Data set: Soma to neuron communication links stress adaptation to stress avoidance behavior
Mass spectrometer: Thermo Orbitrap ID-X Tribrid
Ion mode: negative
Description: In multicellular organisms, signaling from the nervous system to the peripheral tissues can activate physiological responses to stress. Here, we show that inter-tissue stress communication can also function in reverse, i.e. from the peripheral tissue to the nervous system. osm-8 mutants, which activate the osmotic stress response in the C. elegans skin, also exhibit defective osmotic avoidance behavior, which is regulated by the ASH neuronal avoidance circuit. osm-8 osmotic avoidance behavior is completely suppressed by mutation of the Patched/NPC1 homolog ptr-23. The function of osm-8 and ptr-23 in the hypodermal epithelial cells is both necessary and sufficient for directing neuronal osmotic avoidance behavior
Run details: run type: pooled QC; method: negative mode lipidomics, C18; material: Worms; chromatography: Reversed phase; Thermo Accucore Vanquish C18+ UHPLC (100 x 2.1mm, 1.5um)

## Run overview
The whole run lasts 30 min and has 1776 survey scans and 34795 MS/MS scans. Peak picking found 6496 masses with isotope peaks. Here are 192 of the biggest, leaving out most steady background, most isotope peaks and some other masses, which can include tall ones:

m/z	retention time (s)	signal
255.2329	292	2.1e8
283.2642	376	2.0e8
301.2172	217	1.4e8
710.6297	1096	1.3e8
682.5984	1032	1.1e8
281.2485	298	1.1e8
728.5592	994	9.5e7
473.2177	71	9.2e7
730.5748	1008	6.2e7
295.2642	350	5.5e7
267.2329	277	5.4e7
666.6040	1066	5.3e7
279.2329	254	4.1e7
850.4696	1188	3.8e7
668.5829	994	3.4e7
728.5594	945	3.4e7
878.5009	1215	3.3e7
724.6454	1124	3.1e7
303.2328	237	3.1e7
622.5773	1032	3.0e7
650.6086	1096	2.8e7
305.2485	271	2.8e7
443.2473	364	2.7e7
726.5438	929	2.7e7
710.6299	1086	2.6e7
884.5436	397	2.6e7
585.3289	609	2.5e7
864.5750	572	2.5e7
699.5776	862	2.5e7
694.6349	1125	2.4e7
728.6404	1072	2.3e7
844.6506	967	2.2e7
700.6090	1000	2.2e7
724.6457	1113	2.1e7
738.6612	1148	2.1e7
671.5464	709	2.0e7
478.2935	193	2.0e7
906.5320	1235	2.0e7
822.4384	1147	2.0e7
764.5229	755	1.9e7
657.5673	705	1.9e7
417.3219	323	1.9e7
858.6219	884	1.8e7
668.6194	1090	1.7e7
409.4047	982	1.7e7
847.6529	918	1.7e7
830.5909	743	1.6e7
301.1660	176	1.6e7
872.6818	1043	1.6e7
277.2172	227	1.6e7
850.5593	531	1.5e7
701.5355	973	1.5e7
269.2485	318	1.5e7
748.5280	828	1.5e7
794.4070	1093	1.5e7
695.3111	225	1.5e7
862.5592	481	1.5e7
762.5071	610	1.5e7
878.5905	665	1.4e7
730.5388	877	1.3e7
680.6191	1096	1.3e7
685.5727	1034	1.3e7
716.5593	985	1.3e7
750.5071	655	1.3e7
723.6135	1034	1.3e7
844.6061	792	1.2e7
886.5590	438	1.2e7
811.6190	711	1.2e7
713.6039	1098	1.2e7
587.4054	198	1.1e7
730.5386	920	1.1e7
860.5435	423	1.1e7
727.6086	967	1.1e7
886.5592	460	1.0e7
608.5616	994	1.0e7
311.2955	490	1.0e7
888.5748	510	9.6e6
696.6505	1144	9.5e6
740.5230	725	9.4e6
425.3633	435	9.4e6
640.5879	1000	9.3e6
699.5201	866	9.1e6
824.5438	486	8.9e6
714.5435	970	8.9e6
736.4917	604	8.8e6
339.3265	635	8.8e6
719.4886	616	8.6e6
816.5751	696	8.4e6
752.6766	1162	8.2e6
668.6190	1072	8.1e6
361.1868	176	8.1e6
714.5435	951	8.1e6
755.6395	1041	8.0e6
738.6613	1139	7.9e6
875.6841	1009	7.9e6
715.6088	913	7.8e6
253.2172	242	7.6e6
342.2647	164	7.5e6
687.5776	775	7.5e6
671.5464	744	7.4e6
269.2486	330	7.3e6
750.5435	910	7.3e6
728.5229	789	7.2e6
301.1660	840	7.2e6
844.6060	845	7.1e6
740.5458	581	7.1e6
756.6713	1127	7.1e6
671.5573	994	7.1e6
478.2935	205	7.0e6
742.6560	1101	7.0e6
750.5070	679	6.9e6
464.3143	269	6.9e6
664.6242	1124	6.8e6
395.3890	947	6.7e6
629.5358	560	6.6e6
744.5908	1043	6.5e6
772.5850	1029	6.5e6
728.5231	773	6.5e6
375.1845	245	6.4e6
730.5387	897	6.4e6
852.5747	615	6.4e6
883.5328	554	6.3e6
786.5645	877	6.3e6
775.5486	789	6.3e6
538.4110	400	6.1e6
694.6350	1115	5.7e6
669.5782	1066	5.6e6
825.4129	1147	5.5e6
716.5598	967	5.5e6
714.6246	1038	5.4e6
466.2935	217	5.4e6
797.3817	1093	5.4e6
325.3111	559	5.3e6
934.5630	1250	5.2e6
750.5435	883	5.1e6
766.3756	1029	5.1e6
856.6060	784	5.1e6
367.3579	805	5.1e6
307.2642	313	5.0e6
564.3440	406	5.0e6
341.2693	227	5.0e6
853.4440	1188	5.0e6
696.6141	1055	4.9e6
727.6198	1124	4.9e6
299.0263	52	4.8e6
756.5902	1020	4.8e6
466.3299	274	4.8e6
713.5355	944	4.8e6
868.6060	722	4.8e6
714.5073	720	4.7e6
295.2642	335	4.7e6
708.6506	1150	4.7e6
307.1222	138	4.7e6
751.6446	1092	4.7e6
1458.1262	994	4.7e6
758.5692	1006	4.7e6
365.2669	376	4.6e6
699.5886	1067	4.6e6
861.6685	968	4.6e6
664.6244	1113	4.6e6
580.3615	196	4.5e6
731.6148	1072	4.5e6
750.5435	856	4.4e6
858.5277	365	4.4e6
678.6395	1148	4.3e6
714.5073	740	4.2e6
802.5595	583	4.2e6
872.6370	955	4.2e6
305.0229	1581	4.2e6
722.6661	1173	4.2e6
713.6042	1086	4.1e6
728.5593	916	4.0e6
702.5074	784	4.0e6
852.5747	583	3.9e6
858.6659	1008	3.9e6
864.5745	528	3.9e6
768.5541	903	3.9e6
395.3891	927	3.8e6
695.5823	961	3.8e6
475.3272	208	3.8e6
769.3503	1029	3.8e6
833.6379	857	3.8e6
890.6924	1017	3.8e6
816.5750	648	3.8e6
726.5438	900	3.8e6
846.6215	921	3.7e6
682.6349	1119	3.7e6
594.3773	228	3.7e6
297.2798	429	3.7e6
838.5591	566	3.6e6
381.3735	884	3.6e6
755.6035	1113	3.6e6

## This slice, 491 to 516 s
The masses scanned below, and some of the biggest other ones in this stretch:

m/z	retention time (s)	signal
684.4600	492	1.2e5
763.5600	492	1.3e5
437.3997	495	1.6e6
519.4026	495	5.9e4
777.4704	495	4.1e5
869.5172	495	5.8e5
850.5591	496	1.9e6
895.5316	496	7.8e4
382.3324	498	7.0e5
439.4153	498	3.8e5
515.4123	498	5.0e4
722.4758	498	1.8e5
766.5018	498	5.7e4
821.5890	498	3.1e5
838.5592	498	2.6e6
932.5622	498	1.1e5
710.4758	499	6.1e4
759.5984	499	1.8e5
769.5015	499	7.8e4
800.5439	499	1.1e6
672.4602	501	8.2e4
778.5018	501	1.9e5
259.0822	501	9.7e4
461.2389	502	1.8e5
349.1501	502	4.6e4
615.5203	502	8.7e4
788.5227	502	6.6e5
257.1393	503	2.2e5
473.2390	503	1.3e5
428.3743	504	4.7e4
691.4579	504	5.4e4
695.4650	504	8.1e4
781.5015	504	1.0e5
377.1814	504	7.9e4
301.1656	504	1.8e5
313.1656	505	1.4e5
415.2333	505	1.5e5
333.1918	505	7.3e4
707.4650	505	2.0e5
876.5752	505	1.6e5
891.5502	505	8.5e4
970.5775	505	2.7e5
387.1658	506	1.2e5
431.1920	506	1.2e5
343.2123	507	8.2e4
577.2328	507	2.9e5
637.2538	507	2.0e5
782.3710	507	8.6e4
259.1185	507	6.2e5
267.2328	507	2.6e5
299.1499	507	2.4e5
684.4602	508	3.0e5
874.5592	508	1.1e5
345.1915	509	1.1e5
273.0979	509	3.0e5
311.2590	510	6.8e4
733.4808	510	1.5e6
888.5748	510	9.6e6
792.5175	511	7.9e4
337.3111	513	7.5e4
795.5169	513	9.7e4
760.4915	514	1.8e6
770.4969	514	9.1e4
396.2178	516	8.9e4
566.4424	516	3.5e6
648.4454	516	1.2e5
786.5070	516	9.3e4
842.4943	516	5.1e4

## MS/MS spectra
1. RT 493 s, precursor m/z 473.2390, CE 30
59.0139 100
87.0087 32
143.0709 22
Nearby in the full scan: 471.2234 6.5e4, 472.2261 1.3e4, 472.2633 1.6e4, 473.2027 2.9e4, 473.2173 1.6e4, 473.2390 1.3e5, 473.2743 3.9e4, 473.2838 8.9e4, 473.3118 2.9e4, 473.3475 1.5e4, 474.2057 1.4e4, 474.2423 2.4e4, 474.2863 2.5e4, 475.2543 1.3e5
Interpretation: Tentative composition C23H37O10-. Another ion of the same compound would help confirm this. (p = 0.82) The spectrum may be mixed.
Annotated peaks:
- 59.0139 = C2H3O2-
- 87.0087 = C3H3O3-
- 143.0709 = C7H11O3-

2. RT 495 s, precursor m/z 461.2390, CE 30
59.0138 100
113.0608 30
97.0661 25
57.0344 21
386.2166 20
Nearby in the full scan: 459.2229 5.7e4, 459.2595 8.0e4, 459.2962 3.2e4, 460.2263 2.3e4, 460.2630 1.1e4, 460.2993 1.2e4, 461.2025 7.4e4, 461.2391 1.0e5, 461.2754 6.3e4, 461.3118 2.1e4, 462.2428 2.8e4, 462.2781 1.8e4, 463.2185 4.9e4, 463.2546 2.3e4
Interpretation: Tentative composition C22H37O10-. (p = 0.89) The spectrum may be mixed.
Annotated peaks:
- 57.0344 = C3H5O-
- 59.0138 = C2H3O2-
- 97.0661 = C6H9O-
- 113.0608 = C6H9O2-

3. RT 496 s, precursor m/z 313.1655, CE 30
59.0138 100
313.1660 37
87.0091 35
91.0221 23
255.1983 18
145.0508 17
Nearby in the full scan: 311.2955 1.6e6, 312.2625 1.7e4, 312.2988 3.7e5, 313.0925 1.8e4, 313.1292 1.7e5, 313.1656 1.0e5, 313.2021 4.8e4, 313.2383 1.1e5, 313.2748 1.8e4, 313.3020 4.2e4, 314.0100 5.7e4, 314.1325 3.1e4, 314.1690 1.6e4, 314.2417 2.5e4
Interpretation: Ion formula C16H25O6-; adduct and structure open. This scan alone may not settle the call. (p = 0.91) The spectrum may be mixed.
Annotated peaks:
- 59.0138 = C2H3O2-
- 87.0091 = C3H3O3-
- 145.0508 = C6H9O4-
- 313.1660 = C16H25O6- precursor

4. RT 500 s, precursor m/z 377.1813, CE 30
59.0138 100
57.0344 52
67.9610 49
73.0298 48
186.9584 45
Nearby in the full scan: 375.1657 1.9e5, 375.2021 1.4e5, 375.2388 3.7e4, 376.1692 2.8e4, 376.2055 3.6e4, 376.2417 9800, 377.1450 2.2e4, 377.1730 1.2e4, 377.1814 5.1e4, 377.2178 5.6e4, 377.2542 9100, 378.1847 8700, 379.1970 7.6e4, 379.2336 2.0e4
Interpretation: Ion formula C17H29O9-; adduct and structure open. (p = 0.94).
Annotated peaks:
- 57.0344 = C3H5O-
- 59.0138 = C2H3O2-
- 73.0298 = C3H5O2-

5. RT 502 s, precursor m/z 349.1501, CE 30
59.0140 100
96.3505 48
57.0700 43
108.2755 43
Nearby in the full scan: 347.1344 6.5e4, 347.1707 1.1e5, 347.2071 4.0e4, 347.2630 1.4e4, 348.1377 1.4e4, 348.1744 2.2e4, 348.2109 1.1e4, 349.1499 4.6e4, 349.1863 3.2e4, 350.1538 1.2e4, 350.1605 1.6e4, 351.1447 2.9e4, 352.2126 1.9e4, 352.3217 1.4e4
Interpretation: Ion formula C15H25O9-; adduct and structure open. Another ion of the same compound would help confirm this.

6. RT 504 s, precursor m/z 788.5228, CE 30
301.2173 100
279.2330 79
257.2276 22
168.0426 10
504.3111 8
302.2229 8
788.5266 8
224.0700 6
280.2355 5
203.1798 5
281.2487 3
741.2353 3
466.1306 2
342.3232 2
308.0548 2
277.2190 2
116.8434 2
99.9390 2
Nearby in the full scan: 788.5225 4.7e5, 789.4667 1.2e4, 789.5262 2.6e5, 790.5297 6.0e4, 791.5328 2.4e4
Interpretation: Ion C45H75NO8P-, likely [M-H]- of C45H76NO8P; structure open. (p = 0.99).
Annotated peaks:
- 168.0426 = C4H11NO4P-
- 203.1798 = C15H23-
- 224.0700 = C7H15NO5P-
- 257.2276 = C19H29-
- 279.2330 = C18H31O2-
- 301.2173 = C20H29O2-
- 504.3111 = C25H47NO7P-
- 788.5266 = C45H75NO8P- precursor
Chance of each structure for C45H76NO8P [M-H]-:
- 0.43 CCC=CCC=CCC=CCC=CCC=CCCCC(=O)OC(COC(=O)CCCCCCCC=CCC=CCCCCC)COP(=O)(O)OCCN(C)C
- 0.27 CCC=CCC=CCC=CCC=CCC=CCCCC(=O)OCC(COP(=O)(O)OCCN(C)C)OC(=O)CCCCCCCC=CCC=CCCCCC
- 0.30 none of these

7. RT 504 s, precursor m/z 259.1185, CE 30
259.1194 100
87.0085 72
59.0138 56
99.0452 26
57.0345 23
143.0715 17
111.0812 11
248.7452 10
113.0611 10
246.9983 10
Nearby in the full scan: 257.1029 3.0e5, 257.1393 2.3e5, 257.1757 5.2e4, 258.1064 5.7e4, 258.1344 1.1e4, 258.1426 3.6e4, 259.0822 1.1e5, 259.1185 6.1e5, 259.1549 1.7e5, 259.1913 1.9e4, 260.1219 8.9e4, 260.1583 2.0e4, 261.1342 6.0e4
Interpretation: Ion formula C12H19O6-; adduct and structure open. (p = 1.00).
Annotated peaks:
- 57.0345 = C3H5O-
- 59.0138 = C2H3O2-
- 87.0085 = C3H3O3-
- 99.0452 = C5H7O2-
- 111.0812 = C7H11O-
- 113.0611 = C6H9O2-
- 143.0715 = C7H11O3-
- 259.1194 = C12H19O6- precursor

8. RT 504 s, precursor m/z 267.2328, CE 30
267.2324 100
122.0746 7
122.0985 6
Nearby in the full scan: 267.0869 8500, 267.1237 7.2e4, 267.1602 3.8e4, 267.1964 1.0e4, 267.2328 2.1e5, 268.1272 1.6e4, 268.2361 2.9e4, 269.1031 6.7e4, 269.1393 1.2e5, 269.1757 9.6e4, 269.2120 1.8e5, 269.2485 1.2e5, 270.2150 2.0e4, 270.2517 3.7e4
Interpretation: Ion formula C17H31O2-; adduct and structure open. Possibly formed in the source. (p = 0.98).
Annotated peaks:
- 122.0746 = C8H10O-•
- 267.2324 = C17H31O2- precursor

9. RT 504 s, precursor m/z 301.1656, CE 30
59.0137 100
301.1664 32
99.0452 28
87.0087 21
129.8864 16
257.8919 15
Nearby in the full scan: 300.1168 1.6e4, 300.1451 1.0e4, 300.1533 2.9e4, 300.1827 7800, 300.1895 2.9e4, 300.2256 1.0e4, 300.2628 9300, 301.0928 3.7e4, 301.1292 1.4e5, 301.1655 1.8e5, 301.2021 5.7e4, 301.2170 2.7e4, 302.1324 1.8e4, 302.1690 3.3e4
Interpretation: Ion formula C15H25O6-; adduct and structure open. (p = 0.96).
Annotated peaks:
- 59.0137 = C2H3O2-
- 87.0087 = C3H3O3-
- 99.0452 = C5H7O2-
- 301.1664 = C15H25O6- precursor

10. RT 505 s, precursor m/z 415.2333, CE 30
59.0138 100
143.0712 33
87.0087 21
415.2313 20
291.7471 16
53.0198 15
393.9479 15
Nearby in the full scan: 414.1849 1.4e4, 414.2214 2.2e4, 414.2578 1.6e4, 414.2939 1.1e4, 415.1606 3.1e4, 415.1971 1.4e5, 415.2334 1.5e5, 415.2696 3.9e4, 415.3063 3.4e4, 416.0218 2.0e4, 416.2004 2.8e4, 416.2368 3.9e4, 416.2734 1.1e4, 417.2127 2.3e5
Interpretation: Ion formula C21H35O8-; adduct and structure open. (p = 0.98).
Annotated peaks:
- 59.0138 = C2H3O2-
- 87.0087 = C3H3O3-
- 143.0712 = C7H11O3-
- 415.2313 = C21H35O8- precursor

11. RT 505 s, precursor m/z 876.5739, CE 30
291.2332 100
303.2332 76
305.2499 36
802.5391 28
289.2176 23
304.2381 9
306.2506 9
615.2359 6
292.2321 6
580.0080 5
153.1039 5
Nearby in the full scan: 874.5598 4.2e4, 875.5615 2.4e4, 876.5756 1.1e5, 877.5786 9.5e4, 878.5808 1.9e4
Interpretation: The fragments point to phosphatidylcholine: PC 19:3_20:4, C47H80NO8P, [M+CH3COO]-.
Annotated peaks:
- 289.2176 = C19H29O2-
- 291.2332 = C19H31O2-
- 303.2332 = C20H31O2-
- 802.5391 = C46H77NO8P- loss of C3H6O2

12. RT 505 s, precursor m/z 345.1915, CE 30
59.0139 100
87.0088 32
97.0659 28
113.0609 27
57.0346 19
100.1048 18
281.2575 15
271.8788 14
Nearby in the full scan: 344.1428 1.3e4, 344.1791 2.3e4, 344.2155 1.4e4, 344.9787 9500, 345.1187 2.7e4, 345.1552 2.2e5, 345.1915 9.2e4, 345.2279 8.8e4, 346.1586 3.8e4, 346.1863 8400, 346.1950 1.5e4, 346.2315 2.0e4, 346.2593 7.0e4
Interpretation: Ion formula C17H29O7-; adduct and structure open. (p = 0.98).
Annotated peaks:
- 57.0346 = C3H5O-
- 59.0139 = C2H3O2-
- 87.0088 = C3H3O3-
- 97.0659 = C6H9O-
- 113.0609 = C6H9O2-

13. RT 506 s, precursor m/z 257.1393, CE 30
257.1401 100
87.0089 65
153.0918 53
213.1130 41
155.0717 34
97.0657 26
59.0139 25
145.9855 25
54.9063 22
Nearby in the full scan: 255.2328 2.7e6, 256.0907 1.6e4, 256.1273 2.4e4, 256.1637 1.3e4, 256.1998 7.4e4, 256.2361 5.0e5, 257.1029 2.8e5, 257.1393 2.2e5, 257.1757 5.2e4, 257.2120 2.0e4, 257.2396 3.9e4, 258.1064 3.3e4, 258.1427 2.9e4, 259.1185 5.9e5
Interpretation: Ion formula C13H21O5-; adduct and structure open. (p = 0.98).
Annotated peaks:
- 59.0139 = C2H3O2-
- 87.0089 = C3H3O3-
- 97.0657 = C6H9O-
- 153.0918 = C9H13O2-
- 155.0717 = C8H11O3-
- 213.1130 = C11H17O4- loss of C2H4O
- 257.1401 = C13H21O5- precursor

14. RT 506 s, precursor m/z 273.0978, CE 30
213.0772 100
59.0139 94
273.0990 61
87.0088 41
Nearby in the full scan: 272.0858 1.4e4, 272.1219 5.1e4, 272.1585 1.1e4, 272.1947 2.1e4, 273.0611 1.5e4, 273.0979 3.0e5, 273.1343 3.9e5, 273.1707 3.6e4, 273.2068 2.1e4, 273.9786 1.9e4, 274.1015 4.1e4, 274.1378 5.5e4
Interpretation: Ion formula C12H17O7-; adduct and structure open. (p = 0.99).
Annotated peaks:
- 59.0139 = C2H3O2-
- 87.0088 = C3H3O3-
- 213.0772 = C10H13O5- loss of C2H4O2
- 273.0990 = C12H17O7- precursor

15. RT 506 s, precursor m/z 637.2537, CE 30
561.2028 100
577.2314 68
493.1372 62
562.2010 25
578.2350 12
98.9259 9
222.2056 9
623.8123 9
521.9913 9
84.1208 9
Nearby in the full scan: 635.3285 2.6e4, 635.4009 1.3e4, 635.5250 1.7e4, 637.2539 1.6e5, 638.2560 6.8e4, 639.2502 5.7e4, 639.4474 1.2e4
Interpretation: The ion is best explained as C27H35F2N8O8-.
Annotated peaks:
- 222.2056 = C7H24N7O-
- 493.1372 = C19H20FN7O8-•
- 561.2028 = C24H27F2N8O6- loss of C3H8O2
- 577.2314 = C25H32FN7O8-•

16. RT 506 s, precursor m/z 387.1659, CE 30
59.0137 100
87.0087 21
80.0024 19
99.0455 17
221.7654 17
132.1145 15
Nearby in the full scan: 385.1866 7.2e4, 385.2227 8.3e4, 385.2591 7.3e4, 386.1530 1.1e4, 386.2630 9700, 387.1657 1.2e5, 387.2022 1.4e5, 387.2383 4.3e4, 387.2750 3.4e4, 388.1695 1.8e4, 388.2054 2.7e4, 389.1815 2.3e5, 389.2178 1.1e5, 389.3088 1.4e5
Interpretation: Ion formula C18H27O9-; adduct and structure open. (p = 0.98).
Annotated peaks:
- 59.0137 = C2H3O2-
- 87.0087 = C3H3O3-
- 99.0455 = C5H7O2-

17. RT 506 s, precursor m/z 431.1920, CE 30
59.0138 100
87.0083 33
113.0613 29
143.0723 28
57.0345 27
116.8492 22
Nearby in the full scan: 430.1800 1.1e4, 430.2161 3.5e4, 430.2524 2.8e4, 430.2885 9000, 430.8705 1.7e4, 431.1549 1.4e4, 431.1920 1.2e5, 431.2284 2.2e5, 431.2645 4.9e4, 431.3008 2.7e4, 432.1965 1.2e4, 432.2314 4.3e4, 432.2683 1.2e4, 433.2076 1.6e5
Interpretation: Ion formula C20H31O10-; adduct and structure open. (p = 0.95).
Annotated peaks:
- 57.0345 = C3H5O-
- 59.0138 = C2H3O2-
- 87.0083 = C3H3O3-
- 113.0613 = C6H9O2-
- 143.0723 = C7H11O3-

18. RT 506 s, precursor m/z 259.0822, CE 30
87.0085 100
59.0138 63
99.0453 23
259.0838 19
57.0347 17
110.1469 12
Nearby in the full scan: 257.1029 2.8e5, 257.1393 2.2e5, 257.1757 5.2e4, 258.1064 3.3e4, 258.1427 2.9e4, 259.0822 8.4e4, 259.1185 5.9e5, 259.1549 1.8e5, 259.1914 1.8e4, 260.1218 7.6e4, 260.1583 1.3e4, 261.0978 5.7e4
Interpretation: Ion formula C11H15O7-; adduct and structure open. (p = 0.99).
Annotated peaks:
- 57.0347 = C3H5O-
- 59.0138 = C2H3O2-
- 87.0085 = C3H3O3-
- 99.0453 = C5H7O2-
- 259.0838 = C11H15O7- precursor

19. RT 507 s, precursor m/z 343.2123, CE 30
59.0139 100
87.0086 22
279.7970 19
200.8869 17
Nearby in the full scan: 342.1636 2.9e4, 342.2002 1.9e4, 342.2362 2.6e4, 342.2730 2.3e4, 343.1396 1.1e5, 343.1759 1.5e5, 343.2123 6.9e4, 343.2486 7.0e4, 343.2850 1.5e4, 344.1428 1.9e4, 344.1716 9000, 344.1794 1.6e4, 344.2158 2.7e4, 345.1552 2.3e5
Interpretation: Ion formula C18H31O6-; adduct and structure open. (p = 0.93).
Annotated peaks:
- 59.0139 = C2H3O2-
- 87.0086 = C3H3O3-

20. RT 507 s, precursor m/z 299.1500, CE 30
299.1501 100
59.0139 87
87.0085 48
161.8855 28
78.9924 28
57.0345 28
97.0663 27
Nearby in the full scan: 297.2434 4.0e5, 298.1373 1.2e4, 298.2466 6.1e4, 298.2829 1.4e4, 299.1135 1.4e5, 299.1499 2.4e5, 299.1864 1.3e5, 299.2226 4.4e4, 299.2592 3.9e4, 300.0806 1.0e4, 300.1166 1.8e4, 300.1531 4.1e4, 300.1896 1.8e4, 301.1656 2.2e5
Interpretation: Ion formula C15H23O6-; adduct and structure open. (p = 0.92).
Annotated peaks:
- 57.0345 = C3H5O-
- 59.0139 = C2H3O2-
- 87.0085 = C3H3O3-
- 97.0663 = C6H9O-
- 299.1501 = C15H23O6- precursor

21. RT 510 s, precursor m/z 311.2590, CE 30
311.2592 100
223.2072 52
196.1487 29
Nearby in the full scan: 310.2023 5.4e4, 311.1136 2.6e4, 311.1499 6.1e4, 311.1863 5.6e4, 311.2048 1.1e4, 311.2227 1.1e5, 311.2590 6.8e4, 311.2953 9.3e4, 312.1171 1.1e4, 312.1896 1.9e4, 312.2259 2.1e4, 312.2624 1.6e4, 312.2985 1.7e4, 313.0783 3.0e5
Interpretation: Ion formula C19H35O3-; adduct and structure open. This scan alone may not settle the call. (p = 0.96) The spectrum may be mixed.
Annotated peaks:
- 223.2072 = C15H27O- loss of C4H8O2
- 311.2592 = C19H35O3- precursor

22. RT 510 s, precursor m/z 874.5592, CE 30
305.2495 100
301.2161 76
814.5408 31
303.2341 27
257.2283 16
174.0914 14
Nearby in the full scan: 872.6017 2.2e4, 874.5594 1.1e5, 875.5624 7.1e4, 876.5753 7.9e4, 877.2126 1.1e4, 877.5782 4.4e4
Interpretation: Lipid: PC 40:8 (C48H80NO8P, [M+HCOO]-).
Annotated peaks:
- 257.2283 = C19H29-
- 305.2495 = C20H33O2-
- 814.5408 = C47H77NO8P- loss of C2H4O2

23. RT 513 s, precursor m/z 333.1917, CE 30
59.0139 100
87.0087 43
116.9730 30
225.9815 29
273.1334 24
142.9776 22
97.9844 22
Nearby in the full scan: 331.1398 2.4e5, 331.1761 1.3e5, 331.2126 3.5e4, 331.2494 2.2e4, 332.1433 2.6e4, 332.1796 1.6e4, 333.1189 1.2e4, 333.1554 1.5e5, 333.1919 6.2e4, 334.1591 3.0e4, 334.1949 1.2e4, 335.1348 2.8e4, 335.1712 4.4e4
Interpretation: Ion formula C16H29O7-; adduct and structure open. (p = 0.94).
Annotated peaks:
- 59.0139 = C2H3O2-
- 87.0087 = C3H3O3-
- 273.1334 = C13H21O6- loss of C3H8O

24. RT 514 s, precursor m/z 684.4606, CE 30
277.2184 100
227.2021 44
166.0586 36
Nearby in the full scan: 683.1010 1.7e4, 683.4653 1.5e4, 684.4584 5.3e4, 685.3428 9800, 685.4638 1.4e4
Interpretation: Likely the lipid PE 32:3 (C37H68NO8P, [M-H]-). (p = 0.72).
Annotated peaks:
- 227.2021 = C14H27O2-

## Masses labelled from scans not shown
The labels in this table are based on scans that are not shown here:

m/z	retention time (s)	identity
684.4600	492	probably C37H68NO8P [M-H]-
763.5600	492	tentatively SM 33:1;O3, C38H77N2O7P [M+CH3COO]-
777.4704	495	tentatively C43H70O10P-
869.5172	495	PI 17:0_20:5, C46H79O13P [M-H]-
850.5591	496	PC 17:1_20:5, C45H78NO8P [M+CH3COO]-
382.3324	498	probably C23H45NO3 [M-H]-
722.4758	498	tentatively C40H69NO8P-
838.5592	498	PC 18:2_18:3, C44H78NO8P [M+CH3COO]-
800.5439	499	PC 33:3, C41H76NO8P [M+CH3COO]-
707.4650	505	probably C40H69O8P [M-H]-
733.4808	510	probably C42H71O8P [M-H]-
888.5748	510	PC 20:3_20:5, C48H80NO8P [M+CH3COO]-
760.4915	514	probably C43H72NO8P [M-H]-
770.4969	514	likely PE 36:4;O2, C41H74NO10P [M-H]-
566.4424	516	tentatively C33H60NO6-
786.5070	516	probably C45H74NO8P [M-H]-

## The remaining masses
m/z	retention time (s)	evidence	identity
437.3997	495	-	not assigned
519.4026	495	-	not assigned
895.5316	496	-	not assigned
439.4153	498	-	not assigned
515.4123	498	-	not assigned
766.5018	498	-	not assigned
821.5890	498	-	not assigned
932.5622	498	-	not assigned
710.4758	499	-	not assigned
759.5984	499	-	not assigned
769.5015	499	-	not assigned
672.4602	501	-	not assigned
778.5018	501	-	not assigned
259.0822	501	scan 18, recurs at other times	C11H15O7- (perhaps background, or a peak's tail)
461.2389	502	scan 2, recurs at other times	tentatively C22H37O10- (the spectrum may be mixed) (perhaps background, or a peak's tail)
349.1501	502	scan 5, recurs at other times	probably C15H25O9- (perhaps background, or a peak's tail)
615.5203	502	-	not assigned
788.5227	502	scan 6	probably C45H76NO8P [M-H]-
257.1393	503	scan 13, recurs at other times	C13H21O5- (perhaps background, or a peak's tail)
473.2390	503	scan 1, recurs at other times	tentatively C23H37O10- (the spectrum may be mixed) (perhaps background, or a peak's tail)
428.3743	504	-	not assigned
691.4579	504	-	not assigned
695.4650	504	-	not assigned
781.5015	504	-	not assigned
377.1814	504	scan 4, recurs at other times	C17H29O9- (perhaps background, or a peak's tail)
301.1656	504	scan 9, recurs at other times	C15H25O6- (perhaps background, or a peak's tail)
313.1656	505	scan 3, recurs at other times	probably C16H25O6- (the spectrum may be mixed) (perhaps background, or a peak's tail)
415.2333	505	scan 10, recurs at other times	C21H35O8- (perhaps background, or a peak's tail)
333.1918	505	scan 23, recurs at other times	C16H29O7- (perhaps background, or a peak's tail)
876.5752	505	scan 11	PC 19:3_20:4, C47H80NO8P [M+CH3COO]-
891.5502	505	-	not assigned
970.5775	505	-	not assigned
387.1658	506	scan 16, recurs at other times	C18H27O9- (perhaps background, or a peak's tail)
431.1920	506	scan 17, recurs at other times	C20H31O10- (perhaps background, or a peak's tail)
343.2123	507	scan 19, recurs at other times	C18H31O6- (perhaps background, or a peak's tail)
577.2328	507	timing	probably an in-source fragment of the molecule that gives 637.2538 (C27H35F2N8O8-)
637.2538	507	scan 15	C27H35F2N8O8-
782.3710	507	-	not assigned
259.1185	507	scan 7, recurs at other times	C12H19O6- (perhaps background, or a peak's tail)
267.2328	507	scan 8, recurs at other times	probably C17H31O2- (perhaps background, or a peak's tail)
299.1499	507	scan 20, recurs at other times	C15H23O6- (perhaps background, or a peak's tail)
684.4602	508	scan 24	likely PE 32:3, C37H68NO8P [M-H]-
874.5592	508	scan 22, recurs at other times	PC 40:8, C48H80NO8P [M+HCOO]- (perhaps background, or a peak's tail)
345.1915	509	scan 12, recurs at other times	C17H29O7- (perhaps background, or a peak's tail)
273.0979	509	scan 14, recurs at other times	C12H17O7- (perhaps background, or a peak's tail)
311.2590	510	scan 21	probably C19H35O3- (the spectrum may be mixed)
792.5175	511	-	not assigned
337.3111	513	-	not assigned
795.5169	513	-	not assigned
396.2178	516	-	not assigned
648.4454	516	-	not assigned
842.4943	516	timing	probably [M-H+CH3COONa]- of the molecule that gives 760.4915 (C43H72NO8P)

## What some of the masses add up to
- At 514 s, 2 masses probably come from one molecule, C43H72NO8P: 760.4915 [M-H]- and 842.4943 [M-H+CH3COONa]-.